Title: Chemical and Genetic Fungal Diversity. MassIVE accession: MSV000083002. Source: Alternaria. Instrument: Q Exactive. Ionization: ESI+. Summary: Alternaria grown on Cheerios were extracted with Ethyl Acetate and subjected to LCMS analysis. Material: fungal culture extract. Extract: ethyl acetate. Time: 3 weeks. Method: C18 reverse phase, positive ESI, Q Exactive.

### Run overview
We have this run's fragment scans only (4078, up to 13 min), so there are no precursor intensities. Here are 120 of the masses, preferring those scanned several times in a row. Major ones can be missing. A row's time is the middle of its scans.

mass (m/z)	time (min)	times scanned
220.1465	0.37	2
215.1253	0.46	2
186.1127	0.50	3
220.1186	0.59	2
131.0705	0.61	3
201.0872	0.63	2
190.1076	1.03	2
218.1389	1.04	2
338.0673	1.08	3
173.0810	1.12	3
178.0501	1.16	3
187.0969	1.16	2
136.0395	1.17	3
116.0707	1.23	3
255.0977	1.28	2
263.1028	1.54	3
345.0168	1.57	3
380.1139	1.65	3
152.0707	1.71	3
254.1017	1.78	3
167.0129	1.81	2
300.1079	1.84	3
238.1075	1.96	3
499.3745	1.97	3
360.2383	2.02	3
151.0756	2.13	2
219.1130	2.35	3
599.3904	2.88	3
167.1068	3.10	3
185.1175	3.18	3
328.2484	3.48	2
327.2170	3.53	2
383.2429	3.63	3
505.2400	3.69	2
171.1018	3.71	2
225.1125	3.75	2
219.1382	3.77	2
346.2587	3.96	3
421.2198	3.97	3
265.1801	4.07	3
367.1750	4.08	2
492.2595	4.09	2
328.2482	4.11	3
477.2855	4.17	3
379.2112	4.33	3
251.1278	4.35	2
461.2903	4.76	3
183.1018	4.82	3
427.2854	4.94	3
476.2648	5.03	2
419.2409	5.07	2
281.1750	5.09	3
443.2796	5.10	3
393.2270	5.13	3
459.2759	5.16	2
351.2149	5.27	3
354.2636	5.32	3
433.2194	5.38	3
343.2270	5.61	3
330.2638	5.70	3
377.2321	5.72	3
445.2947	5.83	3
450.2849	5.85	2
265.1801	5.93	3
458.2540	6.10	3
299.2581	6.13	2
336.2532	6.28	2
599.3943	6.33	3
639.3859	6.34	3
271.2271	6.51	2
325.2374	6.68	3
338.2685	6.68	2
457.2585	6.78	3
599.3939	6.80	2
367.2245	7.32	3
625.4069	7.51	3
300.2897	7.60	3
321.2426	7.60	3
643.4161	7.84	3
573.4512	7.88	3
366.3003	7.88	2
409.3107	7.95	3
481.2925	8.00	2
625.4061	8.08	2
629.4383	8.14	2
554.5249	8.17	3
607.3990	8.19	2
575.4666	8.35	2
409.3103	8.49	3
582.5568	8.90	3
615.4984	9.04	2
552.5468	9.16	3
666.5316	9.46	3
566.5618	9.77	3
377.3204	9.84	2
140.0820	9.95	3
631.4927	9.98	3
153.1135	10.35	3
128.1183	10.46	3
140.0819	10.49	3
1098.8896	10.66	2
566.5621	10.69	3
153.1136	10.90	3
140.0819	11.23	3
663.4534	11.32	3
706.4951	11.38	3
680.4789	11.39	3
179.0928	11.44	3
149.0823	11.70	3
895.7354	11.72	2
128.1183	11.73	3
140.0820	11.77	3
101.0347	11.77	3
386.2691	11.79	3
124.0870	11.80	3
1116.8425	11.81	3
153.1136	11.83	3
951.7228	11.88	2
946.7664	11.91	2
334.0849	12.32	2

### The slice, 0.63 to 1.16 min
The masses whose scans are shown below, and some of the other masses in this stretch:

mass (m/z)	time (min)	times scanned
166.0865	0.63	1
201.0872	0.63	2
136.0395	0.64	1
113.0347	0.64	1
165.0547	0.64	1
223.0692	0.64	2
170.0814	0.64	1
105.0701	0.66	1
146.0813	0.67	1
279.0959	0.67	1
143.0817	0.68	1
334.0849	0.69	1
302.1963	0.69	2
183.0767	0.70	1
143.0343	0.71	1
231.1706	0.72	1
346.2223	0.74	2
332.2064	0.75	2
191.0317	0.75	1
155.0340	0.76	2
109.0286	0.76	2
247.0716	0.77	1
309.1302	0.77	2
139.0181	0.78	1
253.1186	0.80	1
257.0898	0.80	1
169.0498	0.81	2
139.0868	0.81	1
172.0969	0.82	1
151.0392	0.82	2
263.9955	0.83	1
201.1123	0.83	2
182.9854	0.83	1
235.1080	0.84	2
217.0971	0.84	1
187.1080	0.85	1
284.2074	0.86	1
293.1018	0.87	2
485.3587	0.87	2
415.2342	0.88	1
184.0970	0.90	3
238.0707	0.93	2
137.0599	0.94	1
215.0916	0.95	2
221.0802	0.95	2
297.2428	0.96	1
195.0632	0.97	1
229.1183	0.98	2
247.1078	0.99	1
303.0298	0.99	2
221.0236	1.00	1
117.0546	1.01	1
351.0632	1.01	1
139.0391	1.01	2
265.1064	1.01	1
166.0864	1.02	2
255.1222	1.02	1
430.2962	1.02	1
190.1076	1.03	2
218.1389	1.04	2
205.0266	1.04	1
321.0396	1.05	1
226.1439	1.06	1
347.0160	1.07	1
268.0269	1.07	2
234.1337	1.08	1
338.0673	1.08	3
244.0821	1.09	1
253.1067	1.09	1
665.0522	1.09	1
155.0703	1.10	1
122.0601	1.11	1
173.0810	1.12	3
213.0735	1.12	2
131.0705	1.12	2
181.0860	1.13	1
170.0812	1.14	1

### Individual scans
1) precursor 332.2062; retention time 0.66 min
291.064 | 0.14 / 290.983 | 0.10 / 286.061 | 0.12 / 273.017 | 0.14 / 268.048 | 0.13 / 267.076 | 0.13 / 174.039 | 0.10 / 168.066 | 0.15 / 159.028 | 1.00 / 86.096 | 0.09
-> Tentative composition C16H30NO6+. A better scan would help confirm this.

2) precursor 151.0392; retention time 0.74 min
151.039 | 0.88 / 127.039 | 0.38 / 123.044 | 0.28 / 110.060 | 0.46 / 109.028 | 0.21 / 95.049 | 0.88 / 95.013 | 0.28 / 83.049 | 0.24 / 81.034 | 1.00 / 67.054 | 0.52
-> Composition C8H7O3+; not identified further.
Assigned peaks:
- 67.054 = C5H7+ loss of C3O3
- 81.034 = C5H5O+ loss of C3H2O2
- 95.013 = C5H3O2+ loss of C3H4O
- 95.049 = C6H7O+ loss of C2O2
- 109.028 = C6H5O2+ loss of C2H2O
- 123.044 = C7H7O2+ loss of CO
- 151.039 = C8H7O3+ (precursor)

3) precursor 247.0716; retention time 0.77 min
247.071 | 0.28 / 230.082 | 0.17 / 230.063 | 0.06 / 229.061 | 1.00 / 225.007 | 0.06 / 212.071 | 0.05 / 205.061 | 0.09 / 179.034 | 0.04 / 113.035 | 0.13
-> C12H11N2O4+; most likely C12H10N2O4 as [M+H]+. No structure assigned.
Possible structures for C12H10N2O4 [M+H]+ (probability):
- O=C(O)c1cc(-c2ccc3c(c2)OCCO3)n[nH]1 9%
- O=c1c([N+](=O)[O-])c(O)c2cccc3c2n1CCC3 4%
- other 87%
Assigned peaks:
- 113.035 = C4H5N2O2+
- 179.034 = C9H7O4+ loss of C3H4N2
- 205.061 = C10H9N2O3+ loss of C2H2O
- 229.061 = C12H9N2O3+ loss of H2O
- 247.071 = C12H11N2O4+ (precursor)

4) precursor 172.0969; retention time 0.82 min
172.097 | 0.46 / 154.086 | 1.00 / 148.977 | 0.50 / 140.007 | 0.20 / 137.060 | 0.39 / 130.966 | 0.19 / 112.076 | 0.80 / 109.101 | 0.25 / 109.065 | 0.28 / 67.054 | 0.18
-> Composition C8H14NO3+; not identified further.
Assigned peaks:
- 67.054 = C5H7+
- 109.065 = C7H9O+ loss of CH5NO2
- 112.076 = C6H10NO+ loss of C2H4O2
- 137.060 = C8H9O2+ loss of H2O + NH3
- 154.086 = C8H12NO2+ loss of H2O
- 172.097 = C8H14NO3+ (precursor)

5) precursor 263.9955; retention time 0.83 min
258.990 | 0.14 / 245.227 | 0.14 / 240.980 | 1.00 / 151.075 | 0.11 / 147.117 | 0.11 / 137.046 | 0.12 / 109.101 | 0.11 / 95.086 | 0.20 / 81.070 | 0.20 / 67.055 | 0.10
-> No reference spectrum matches. No formula scored well.

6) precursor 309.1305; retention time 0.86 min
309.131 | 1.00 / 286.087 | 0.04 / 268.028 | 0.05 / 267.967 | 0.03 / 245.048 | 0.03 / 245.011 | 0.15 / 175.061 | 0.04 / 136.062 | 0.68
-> Tentative composition C14H22NaO6+. Another ion of the same compound would help confirm this.

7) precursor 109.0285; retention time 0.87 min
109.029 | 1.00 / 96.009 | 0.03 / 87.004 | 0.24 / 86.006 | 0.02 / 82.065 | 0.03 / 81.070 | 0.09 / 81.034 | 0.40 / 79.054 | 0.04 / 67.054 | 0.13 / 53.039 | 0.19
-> Tentatively 5-Hydroxymethyl-2-furancarboxaldehyde, O=Cc1ccc(CO)o1 or a related isomer (C6H6O3, [M+H-H2O]+).
Possible structures (probability):
- 5-Hydroxymethyl-2-furancarboxaldehyde, O=Cc1ccc(CO)o1 as [M+H-H2O]+ 27%
- 1,4-benzoquinone, O=C1C=CC(=O)C=C1 as [M+H]+ 4%
- other 69%
Assigned peaks:
- 53.039 = C4H5+ loss of C2O2
- 81.034 = C5H5O+ loss of CO
- 109.029 = C6H5O2+ (precursor)

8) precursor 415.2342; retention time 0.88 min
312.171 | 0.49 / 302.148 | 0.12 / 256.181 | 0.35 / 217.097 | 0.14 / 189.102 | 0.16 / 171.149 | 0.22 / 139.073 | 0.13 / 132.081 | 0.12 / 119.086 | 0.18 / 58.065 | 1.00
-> C22H30N4O4, [M+H]+: Tentoxin or an isomer (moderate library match). CC(C)CC1NC(=O)C(C)N(C)C(=O)CNC(=O)C(=Cc2ccccc2)N(C)C1=O. Belongs to Carboxylic acids and derivatives.
Assigned peaks:
- 58.065 = C3H8N+
- 132.081 = C9H10N+
- 171.149 = C9H19N2O+
- 189.102 = C11H13N2O+
- 217.097 = C12H13N2O2+
- 256.181 = C16H22N3+
- 312.171 = C18H22N3O2+

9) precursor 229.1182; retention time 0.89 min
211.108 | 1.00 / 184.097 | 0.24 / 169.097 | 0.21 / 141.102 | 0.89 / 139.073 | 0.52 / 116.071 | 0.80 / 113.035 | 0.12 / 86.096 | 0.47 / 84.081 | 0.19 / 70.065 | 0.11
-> C10H17N2O4+; most likely C10H16N2O4 as [M+H]+. No structure assigned. Likely class: Carboxylic acids and derivatives.
Possible structures for C10H16N2O4 [M+H]+ (probability):
- CC(C)CC1NC(=O)C(CC(=O)O)NC1=O 23%
- other 77%
Assigned peaks:
- 70.065 = C4H8N+
- 84.081 = C5H10N+
- 86.096 = C5H12N+
- 113.035 = C4H5N2O2+
- 116.071 = C5H10NO2+
- 141.102 = C7H13N2O+ loss of C3H4O3
- 169.097 = C8H13N2O2+ loss of C2H4O2
- 184.097 = C9H14NO3+ loss of CH3NO
- 211.108 = C10H15N2O3+ loss of H2O

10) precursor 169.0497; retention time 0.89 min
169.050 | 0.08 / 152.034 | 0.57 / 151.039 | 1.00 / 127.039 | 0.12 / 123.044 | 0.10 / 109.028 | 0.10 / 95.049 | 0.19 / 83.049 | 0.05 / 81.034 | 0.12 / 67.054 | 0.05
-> C8H9O4+; most likely C8H8O4 as [M+H]+. No structure assigned.
Possible structures for C8H8O4 [M+H]+ (probability):
- Norcantharidin, O=C1OC(=O)C2C3CCC(O3)C12 22%
- 5,7,9-trioxatricyclo[6.3.0.02,6]undec-10-en-4-one, O=C1CC2C(O1)OC1OC=CC12 4%
- other 74%
Assigned peaks:
- 67.054 = C5H7+
- 81.034 = C5H5O+ loss of C3H4O3
- 83.049 = C5H7O+ loss of C3H2O3
- 95.049 = C6H7O+ loss of C2H2O3
- 109.028 = C6H5O2+ loss of C2H4O2
- 123.044 = C7H7O2+ loss of CH2O2
- 127.039 = C6H7O3+ loss of C2H2O
- 151.039 = C8H7O3+ loss of H2O
- 169.050 = C8H9O4+ (precursor)

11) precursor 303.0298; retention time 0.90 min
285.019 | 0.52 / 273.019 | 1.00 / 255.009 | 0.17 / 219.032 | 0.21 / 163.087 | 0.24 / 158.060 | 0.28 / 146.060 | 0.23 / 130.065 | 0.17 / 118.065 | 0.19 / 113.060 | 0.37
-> C12H13Cl2N2O3+; most likely C12H12Cl2N2O3 as [M+H]+. No structure assigned.
Assigned peaks:
- 113.060 = C6H9O2+
- 118.065 = C8H8N+
- 130.065 = C9H8N+
- 146.060 = C9H8NO+
- 158.060 = C10H8NO+
- 163.087 = C9H11N2O+
- 219.032 = C11H8ClN2O+
- 255.009 = C11H9Cl2N2O+ loss of CH4O2
- 273.019 = C11H11Cl2N2O2+ loss of CH2O
- 285.019 = C12H11Cl2N2O2+ loss of H2O

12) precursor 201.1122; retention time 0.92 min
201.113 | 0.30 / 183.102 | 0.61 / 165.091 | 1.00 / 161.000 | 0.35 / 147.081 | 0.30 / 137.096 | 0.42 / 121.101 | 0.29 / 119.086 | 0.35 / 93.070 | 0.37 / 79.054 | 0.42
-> Composition C10H17O4+; not identified further.
Assigned peaks:
- 79.054 = C6H7+
- 93.070 = C7H9+
- 119.086 = C9H11+
- 137.096 = C9H13O+ loss of CH2O2 + H2O
- 147.081 = C10H11O+ loss of 3 H2O
- 165.091 = C10H13O2+ loss of 2 H2O
- 183.102 = C10H15O3+ loss of H2O
- 201.113 = C10H17O4+ (precursor)

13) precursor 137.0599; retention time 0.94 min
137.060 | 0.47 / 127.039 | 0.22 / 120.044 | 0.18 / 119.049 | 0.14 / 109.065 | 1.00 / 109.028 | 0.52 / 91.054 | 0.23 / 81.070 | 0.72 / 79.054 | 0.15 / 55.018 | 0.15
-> Composition C8H9O2+; not identified further.
Assigned peaks:
- 55.018 = C3H3O+ loss of C5H6O
- 79.054 = C6H7+ loss of C2H2O2
- 81.070 = C6H9+ loss of C2O2
- 91.054 = C7H7+ loss of CH2O2
- 109.028 = C6H5O2+ loss of C2H4
- 109.065 = C7H9O+ loss of CO
- 119.049 = C8H7O+ loss of H2O
- 137.060 = C8H9O2+ (precursor)

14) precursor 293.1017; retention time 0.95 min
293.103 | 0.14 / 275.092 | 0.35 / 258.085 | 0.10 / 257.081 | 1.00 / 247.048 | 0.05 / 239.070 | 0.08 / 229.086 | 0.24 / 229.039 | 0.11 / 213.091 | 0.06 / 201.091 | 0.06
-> Formula C15H16O6, ion [M+H]+. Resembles Altenuene (COc1cc(O)c2c(c1)C1=CC(O)C(O)CC1(C)OC2=O) but not peak for peak; possibly an isomer. (Organoheterocyclic compounds > Benzopyrans).
Assigned peaks:
- 201.091 = C13H13O2+ loss of C2H4O4
- 213.091 = C14H13O2+ loss of CH4O4
- 229.086 = C14H13O3+ loss of CH2O2 + H2O
- 239.070 = C15H11O3+ loss of 3 H2O
- 257.081 = C15H13O4+ loss of 2 H2O
- 275.092 = C15H15O5+ loss of H2O
- 293.103 = C15H17O6+ (precursor)

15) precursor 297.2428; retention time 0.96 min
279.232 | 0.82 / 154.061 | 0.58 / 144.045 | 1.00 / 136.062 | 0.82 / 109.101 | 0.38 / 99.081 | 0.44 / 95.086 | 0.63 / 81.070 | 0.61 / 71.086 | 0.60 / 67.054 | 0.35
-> Composition C18H33O3+; not identified further.
Assigned peaks:
- 67.054 = C5H7+
- 71.086 = C5H11+
- 81.070 = C6H9+
- 95.086 = C7H11+
- 99.081 = C6H11O+
- 109.101 = C8H13+
- 279.232 = C18H31O2+ loss of H2O

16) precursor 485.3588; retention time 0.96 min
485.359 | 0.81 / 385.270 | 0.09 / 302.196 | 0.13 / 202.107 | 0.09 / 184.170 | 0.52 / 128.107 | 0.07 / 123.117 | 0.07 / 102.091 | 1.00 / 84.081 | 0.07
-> C26H49N2O6+; most likely C26H48N2O6 as [M+H]+. No structure assigned. Likely class: Piperidines.
Possible structures for C26H48N2O6 [M+H]+ (probability):
- CC1(C)CC(OC(=O)CCC(=O)OC2CC(C)(C)N(CCO)C(C)(C)C2)CC(C)(C)N1CCO 49%
- CCON1C(C)(C)CC(OC(=O)CCC(=O)OC2CC(C)(C)N(OCC)C(C)(C)C2)CC1(C)C 5%
- other 46%
Assigned peaks:
- 84.081 = C5H10N+
- 102.091 = C5H12NO+
- 123.117 = C9H15+
- 128.107 = C7H14NO+
- 184.170 = C11H22NO+
- 202.107 = C9H16NO4+
- 302.196 = C15H28NO5+
- 385.270 = C20H37N2O5+
- 485.359 = C26H49N2O6+ (precursor)

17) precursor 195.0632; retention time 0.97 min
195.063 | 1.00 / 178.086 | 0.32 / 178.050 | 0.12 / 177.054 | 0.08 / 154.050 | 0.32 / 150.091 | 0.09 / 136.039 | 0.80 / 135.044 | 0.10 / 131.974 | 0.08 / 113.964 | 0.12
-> Tentative composition C8H12NaO4+. Another ion of the same compound would help confirm this. Some main peaks are unassigned, so the spectrum may be mixed.

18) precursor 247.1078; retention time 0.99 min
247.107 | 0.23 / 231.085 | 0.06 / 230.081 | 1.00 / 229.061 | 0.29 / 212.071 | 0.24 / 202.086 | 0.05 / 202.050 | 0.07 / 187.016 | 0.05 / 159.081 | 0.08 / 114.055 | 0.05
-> C13H15N2O3+; most likely C13H11NO3 as [M+NH4]+. No structure assigned.
Assigned peaks:
- 114.055 = C5H8NO2+
- 159.081 = C11H11O+ loss of C2H4N2O2
- 202.050 = C11H8NO3+ loss of C2H7N
- 202.086 = C12H12NO2+ loss of CH3NO
- 212.071 = C13H10NO2+ loss of H2O + NH3
- 230.081 = C13H12NO3+ loss of NH3
- 247.107 = C13H15N2O3+ (precursor)

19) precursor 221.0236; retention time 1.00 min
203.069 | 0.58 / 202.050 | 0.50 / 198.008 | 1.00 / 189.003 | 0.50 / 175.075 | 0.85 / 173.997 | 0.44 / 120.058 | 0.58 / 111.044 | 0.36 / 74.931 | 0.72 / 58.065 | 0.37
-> Likely calcium adduct ion: CaC5H12N3O2Cl+.

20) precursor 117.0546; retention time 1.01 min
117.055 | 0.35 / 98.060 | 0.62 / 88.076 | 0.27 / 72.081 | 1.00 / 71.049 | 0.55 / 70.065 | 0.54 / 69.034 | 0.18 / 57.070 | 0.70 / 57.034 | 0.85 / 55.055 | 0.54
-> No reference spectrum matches. No formula scored well. Losses from the precursor: CH2O2 to 71.049, C2H4O2 to 57.034. Small ions: 71.049 C4H7O+, 69.034 C4H5O+, 57.070 C4H9+, 57.034 C3H5O+, 55.055 C4H7+.

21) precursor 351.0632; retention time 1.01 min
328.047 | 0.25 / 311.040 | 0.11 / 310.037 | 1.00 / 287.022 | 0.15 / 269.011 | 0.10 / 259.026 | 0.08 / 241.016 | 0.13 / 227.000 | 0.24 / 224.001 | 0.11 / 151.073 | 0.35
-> Likely iron adduct ion: FeC14H19N2O5+.

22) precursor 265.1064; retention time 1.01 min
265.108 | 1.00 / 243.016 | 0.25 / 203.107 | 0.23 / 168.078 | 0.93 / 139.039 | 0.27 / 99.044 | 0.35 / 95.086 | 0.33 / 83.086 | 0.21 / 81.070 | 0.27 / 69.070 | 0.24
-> C14H17O5+; most likely C14H16O5 as [M+H]+. No structure assigned.
Possible structures for C14H16O5 [M+H]+ (probability):
- COc1cc(C(C)C2OC(=O)C=C2C)oc(=O)c1C 18%
- other 82%
Assigned peaks:
- 69.070 = C5H9+
- 81.070 = C6H9+
- 83.086 = C6H11+
- 95.086 = C7H11+
- 99.044 = C5H7O2+
- 139.039 = C7H7O3+
- 168.078 = C9H12O3+•
- 203.107 = C13H15O2+ loss of CH2O3
- 265.108 = C14H17O5+ (precursor)

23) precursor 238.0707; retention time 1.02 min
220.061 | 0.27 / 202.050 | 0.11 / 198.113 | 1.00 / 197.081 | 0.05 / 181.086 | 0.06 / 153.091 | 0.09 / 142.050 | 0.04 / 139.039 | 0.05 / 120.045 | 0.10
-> Composition C11H12NO5+; not identified further. Some main peaks are unassigned, so the spectrum may be mixed.

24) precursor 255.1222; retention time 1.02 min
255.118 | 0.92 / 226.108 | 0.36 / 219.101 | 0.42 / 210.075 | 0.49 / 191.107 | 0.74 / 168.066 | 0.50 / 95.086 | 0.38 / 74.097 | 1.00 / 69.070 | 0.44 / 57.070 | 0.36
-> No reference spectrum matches. No formula scored well. Losses from the precursor: 2 H2O to 219.101, CH2O2 + H2O to 191.107. Small ions: 95.086 C7H11+, 74.097 C4H12N+, 69.070 C5H9+, 57.070 C4H9+.

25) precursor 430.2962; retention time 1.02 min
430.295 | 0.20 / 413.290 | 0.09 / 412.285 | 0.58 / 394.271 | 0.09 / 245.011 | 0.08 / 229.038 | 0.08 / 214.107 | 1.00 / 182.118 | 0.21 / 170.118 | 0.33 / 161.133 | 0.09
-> [M+H]+ of C26H39NO4; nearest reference CCC(C)c1c(O)c(C(=O)C2C3C(C)CC(C)CC3C=CC2C2(C)OC2C)c(O)n1C, or a close isomer.
Assigned peaks:
- 161.133 = C12H17+
- 170.118 = C9H16NO2+
- 182.118 = C10H16NO2+
- 214.107 = C10H16NO4+
- 412.285 = C26H38NO3+ loss of H2O
- 430.295 = C26H40NO4+ (precursor)

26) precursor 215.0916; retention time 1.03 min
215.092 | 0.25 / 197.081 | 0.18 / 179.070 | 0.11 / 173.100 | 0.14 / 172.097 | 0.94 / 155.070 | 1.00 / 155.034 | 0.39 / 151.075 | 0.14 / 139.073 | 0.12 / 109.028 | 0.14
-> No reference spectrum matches. No formula scored well. Losses from the precursor: H2O to 197.081, 2 H2O to 179.070, C2H4O2 to 155.070, CH2O2 + H2O to 151.075. Small ions: 155.070 C8H11O3+, 155.034 C7H7O4+, 109.028 C6H5O2+.

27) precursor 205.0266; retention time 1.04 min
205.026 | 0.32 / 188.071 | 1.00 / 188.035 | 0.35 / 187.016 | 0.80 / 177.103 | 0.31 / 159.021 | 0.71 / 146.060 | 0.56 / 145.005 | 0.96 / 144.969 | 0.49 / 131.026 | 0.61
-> Likely calcium adduct ion: CaC6H10N2O2Na+.

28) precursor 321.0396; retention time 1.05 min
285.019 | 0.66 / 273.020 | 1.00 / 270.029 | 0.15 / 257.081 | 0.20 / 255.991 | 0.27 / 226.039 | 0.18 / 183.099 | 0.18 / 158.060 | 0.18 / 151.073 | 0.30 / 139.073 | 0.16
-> Tentatively NC(=O)c1ccc(C(O)C(CO)NC(=O)C(Cl)Cl)cc1 or a related isomer (C12H14Cl2N2O4, [M+H]+).
Possible structures for C12H14Cl2N2O4 [M+H]+ (probability):
- NC(=O)c1ccc(C(O)C(CO)NC(=O)C(Cl)Cl)cc1 41%
- other 59%
Assigned peaks:
- 158.060 = C10H8NO+
- 273.020 = C11H11Cl2N2O2+ loss of CH4O2
- 285.019 = C12H11Cl2N2O2+ loss of 2 H2O

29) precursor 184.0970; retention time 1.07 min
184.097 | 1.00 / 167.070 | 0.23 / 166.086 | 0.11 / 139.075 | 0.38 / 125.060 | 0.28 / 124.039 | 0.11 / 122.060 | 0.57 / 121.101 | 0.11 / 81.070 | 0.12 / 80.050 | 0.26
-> Composition C9H14NO3+; not identified further.
Assigned peaks:
- 80.050 = C5H6N+
- 81.070 = C6H9+
- 122.060 = C7H8NO+ loss of C2H6O2
- 124.039 = C6H6NO2+ loss of C3H8O
- 125.060 = C7H9O2+ loss of C2H5NO
- 139.075 = C8H11O2+ loss of CH3NO
- 166.086 = C9H12NO2+ loss of H2O
- 167.070 = C9H11O3+ loss of NH3
- 184.097 = C9H14NO3+ (precursor)

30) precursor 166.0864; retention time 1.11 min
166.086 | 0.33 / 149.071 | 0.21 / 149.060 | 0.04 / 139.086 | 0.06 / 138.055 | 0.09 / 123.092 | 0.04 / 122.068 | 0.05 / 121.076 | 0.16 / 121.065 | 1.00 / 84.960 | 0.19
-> Composition C9H12NO2+; not identified further.
Assigned peaks:
- 121.065 = C8H9O+ loss of CH3NO
- 138.055 = C7H8NO2+ loss of C2H4
- 149.060 = C9H9O2+ loss of NH3
- 166.086 = C9H12NO2+ (precursor)

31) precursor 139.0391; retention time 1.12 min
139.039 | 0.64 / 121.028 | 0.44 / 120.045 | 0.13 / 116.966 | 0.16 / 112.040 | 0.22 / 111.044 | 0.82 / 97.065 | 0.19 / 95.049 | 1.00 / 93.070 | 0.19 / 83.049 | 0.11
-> Composition C7H7O3+; not identified further. A better scan would help confirm this.
Assigned peaks:
- 83.049 = C5H7O+ loss of C2O2
- 95.049 = C6H7O+ loss of CO2
- 111.044 = C6H7O2+ loss of CO
- 121.028 = C7H5O2+ loss of H2O
- 139.039 = C7H7O3+ (precursor)

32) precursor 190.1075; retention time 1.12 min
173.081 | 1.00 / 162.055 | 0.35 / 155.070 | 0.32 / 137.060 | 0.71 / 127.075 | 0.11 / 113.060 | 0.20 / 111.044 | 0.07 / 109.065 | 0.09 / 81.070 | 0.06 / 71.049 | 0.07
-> C8H16NO4+; most likely C8H12O4 as [M+NH4]+. No structure assigned.
Assigned peaks:
- 71.049 = C4H7O+
- 81.070 = C6H9+
- 109.065 = C7H9O+
- 111.044 = C6H7O2+
- 113.060 = C6H9O2+ loss of C2H7NO2
- 127.075 = C7H11O2+ loss of CH5NO2
- 137.060 = C8H9O2+ loss of 2 H2O + NH3
- 155.070 = C8H11O3+ loss of H2O + NH3
- 173.081 = C8H13O4+ loss of NH3

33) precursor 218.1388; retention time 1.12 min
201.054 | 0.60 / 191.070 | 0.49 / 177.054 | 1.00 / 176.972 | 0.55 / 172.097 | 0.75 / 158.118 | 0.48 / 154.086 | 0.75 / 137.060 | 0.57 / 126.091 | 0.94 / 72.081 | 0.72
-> Composition C10H20NO4+; not identified further.
Assigned peaks:
- 72.081 = C4H10N+
- 126.091 = C7H12NO+ loss of C3H8O3
- 137.060 = C8H9O2+
- 154.086 = C8H12NO2+
- 158.118 = C8H16NO2+ loss of C2H4O2
- 172.097 = C8H14NO3+ loss of C2H6O

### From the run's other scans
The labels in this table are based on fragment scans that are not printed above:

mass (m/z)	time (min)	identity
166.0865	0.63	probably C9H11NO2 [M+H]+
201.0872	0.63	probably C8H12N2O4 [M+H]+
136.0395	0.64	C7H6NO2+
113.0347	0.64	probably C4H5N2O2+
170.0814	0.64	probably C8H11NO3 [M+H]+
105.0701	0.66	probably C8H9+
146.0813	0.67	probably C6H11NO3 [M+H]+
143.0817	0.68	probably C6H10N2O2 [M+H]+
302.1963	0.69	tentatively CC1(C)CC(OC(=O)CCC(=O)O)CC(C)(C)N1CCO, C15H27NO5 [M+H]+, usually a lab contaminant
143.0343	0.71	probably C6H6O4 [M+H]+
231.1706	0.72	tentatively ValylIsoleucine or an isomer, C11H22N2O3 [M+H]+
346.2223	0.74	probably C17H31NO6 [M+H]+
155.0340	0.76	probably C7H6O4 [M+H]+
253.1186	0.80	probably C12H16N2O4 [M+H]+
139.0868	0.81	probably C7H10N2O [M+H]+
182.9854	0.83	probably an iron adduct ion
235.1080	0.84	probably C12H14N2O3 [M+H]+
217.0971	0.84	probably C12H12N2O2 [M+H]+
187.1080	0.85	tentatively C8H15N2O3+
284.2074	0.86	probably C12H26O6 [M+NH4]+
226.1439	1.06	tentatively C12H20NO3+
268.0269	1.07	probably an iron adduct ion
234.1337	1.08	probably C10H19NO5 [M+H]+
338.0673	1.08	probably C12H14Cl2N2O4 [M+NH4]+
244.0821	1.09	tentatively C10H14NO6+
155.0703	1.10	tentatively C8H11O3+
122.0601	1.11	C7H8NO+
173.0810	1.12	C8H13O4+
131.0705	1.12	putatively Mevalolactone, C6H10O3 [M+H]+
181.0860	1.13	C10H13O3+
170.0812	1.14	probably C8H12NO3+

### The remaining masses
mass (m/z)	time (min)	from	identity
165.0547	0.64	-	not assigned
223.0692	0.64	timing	probably [M+Na]+ of the molecule that gives 201.0872 (C8H12N2O4)
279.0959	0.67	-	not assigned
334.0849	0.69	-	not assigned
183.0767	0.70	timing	probably [M+H-H2O]+ of the molecule that gives 201.0872 (C8H12N2O4)
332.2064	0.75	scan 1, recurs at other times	tentatively C16H30NO6+ (perhaps background, or a peak's tail)
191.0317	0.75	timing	probably [M+Na]+ of the molecule that gives 169.0498 (C8H8O4)
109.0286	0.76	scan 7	tentatively 5-Hydroxymethyl-2-furancarboxaldehyde or an isomer, C6H6O3 [M+H-H2O]+
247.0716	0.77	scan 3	probably C12H10N2O4 [M+H]+
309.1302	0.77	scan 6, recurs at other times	tentatively C14H22NaO6+ (perhaps background, or a peak's tail)
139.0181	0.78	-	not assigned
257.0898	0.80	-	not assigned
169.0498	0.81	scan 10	probably C8H8O4 [M+H]+
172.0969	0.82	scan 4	C8H14NO3+
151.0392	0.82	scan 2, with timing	probably [M+H-H2O]+ of the molecule that gives 169.0498 (C8H8O4)
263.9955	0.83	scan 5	not assigned
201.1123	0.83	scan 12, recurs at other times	C10H17O4+ (perhaps background, or a peak's tail)
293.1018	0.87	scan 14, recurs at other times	tentatively Altenuene or an isomer, C15H16O6 [M+H]+ (perhaps background, or a peak's tail)
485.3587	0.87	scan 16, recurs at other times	probably C26H48N2O6 [M+H]+ (perhaps background, or a peak's tail)
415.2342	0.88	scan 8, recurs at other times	tentatively Tentoxin or an isomer, C22H30N4O4 [M+H]+ (perhaps background, or a peak's tail)
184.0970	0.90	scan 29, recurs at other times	C9H14NO3+ (perhaps background, or a peak's tail)
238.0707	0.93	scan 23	probably C11H12NO5+ (the spectrum may be mixed)
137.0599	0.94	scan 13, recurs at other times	C8H9O2+ (perhaps background, or a peak's tail)
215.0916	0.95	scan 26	not assigned
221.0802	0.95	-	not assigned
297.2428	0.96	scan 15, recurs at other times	C18H33O3+ (perhaps background, or a peak's tail)
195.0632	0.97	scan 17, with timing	probably [M+Na]+ of the molecule that gives 190.1076 (C8H12O4)
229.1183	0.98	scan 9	probably C10H16N2O4 [M+H]+
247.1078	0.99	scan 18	probably C13H11NO3 [M+NH4]+
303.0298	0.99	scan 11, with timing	probably [M+H-H2O]+ of the molecule that gives 321.0396 (tentatively NC(=O)c1ccc(C(O)C(CO)NC(=O)C(Cl)Cl)cc1 or an isomer)
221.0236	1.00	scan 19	probably a calcium adduct ion
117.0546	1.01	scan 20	not assigned
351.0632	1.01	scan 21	probably an iron adduct ion
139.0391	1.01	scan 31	probably C7H7O3+
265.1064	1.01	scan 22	probably C14H16O5 [M+H]+
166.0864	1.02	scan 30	C9H12NO2+
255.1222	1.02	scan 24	not assigned
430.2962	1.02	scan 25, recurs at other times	tentatively CCC(C)c1c(O)c(C(=O)C2C3C(C)CC(C)CC3C=CC2C2(C)OC2C)c(O)n1C or an isomer, C26H39NO4 [M+H]+ (perhaps background, or a peak's tail)
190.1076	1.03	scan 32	probably C8H12O4 [M+NH4]+
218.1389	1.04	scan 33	C10H20NO4+
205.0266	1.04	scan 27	probably a calcium adduct ion
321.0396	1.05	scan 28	tentatively NC(=O)c1ccc(C(O)C(CO)NC(=O)C(Cl)Cl)cc1 or an isomer, C12H14Cl2N2O4 [M+H]+
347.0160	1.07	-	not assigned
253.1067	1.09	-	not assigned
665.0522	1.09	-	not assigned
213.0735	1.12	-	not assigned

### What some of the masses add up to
- At 0.63 min, 3 masses probably come from one molecule, C8H12N2O4: 201.0872 [M+H]+, 223.0692 [M+Na]+ and 183.0767 [M+H-H2O]+.
- At 0.81 min, 3 masses probably come from one molecule, C8H8O4: 169.0498 [M+H]+, 191.0317 [M+Na]+ and 151.0392 [M+H-H2O]+.
- At 1.03 min, 2 masses probably come from one molecule, C8H12O4: 190.1076 [M+NH4]+ and 195.0632 [M+Na]+.
- At 1.05 min, 2 masses probably come from one molecule, tentatively NC(=O)c1ccc(C(O)C(CO)NC(=O)C(Cl)Cl)cc1 or an isomer (C12H14Cl2N2O4): 321.0396 [M+H]+ and 303.0298 [M+H-H2O]+.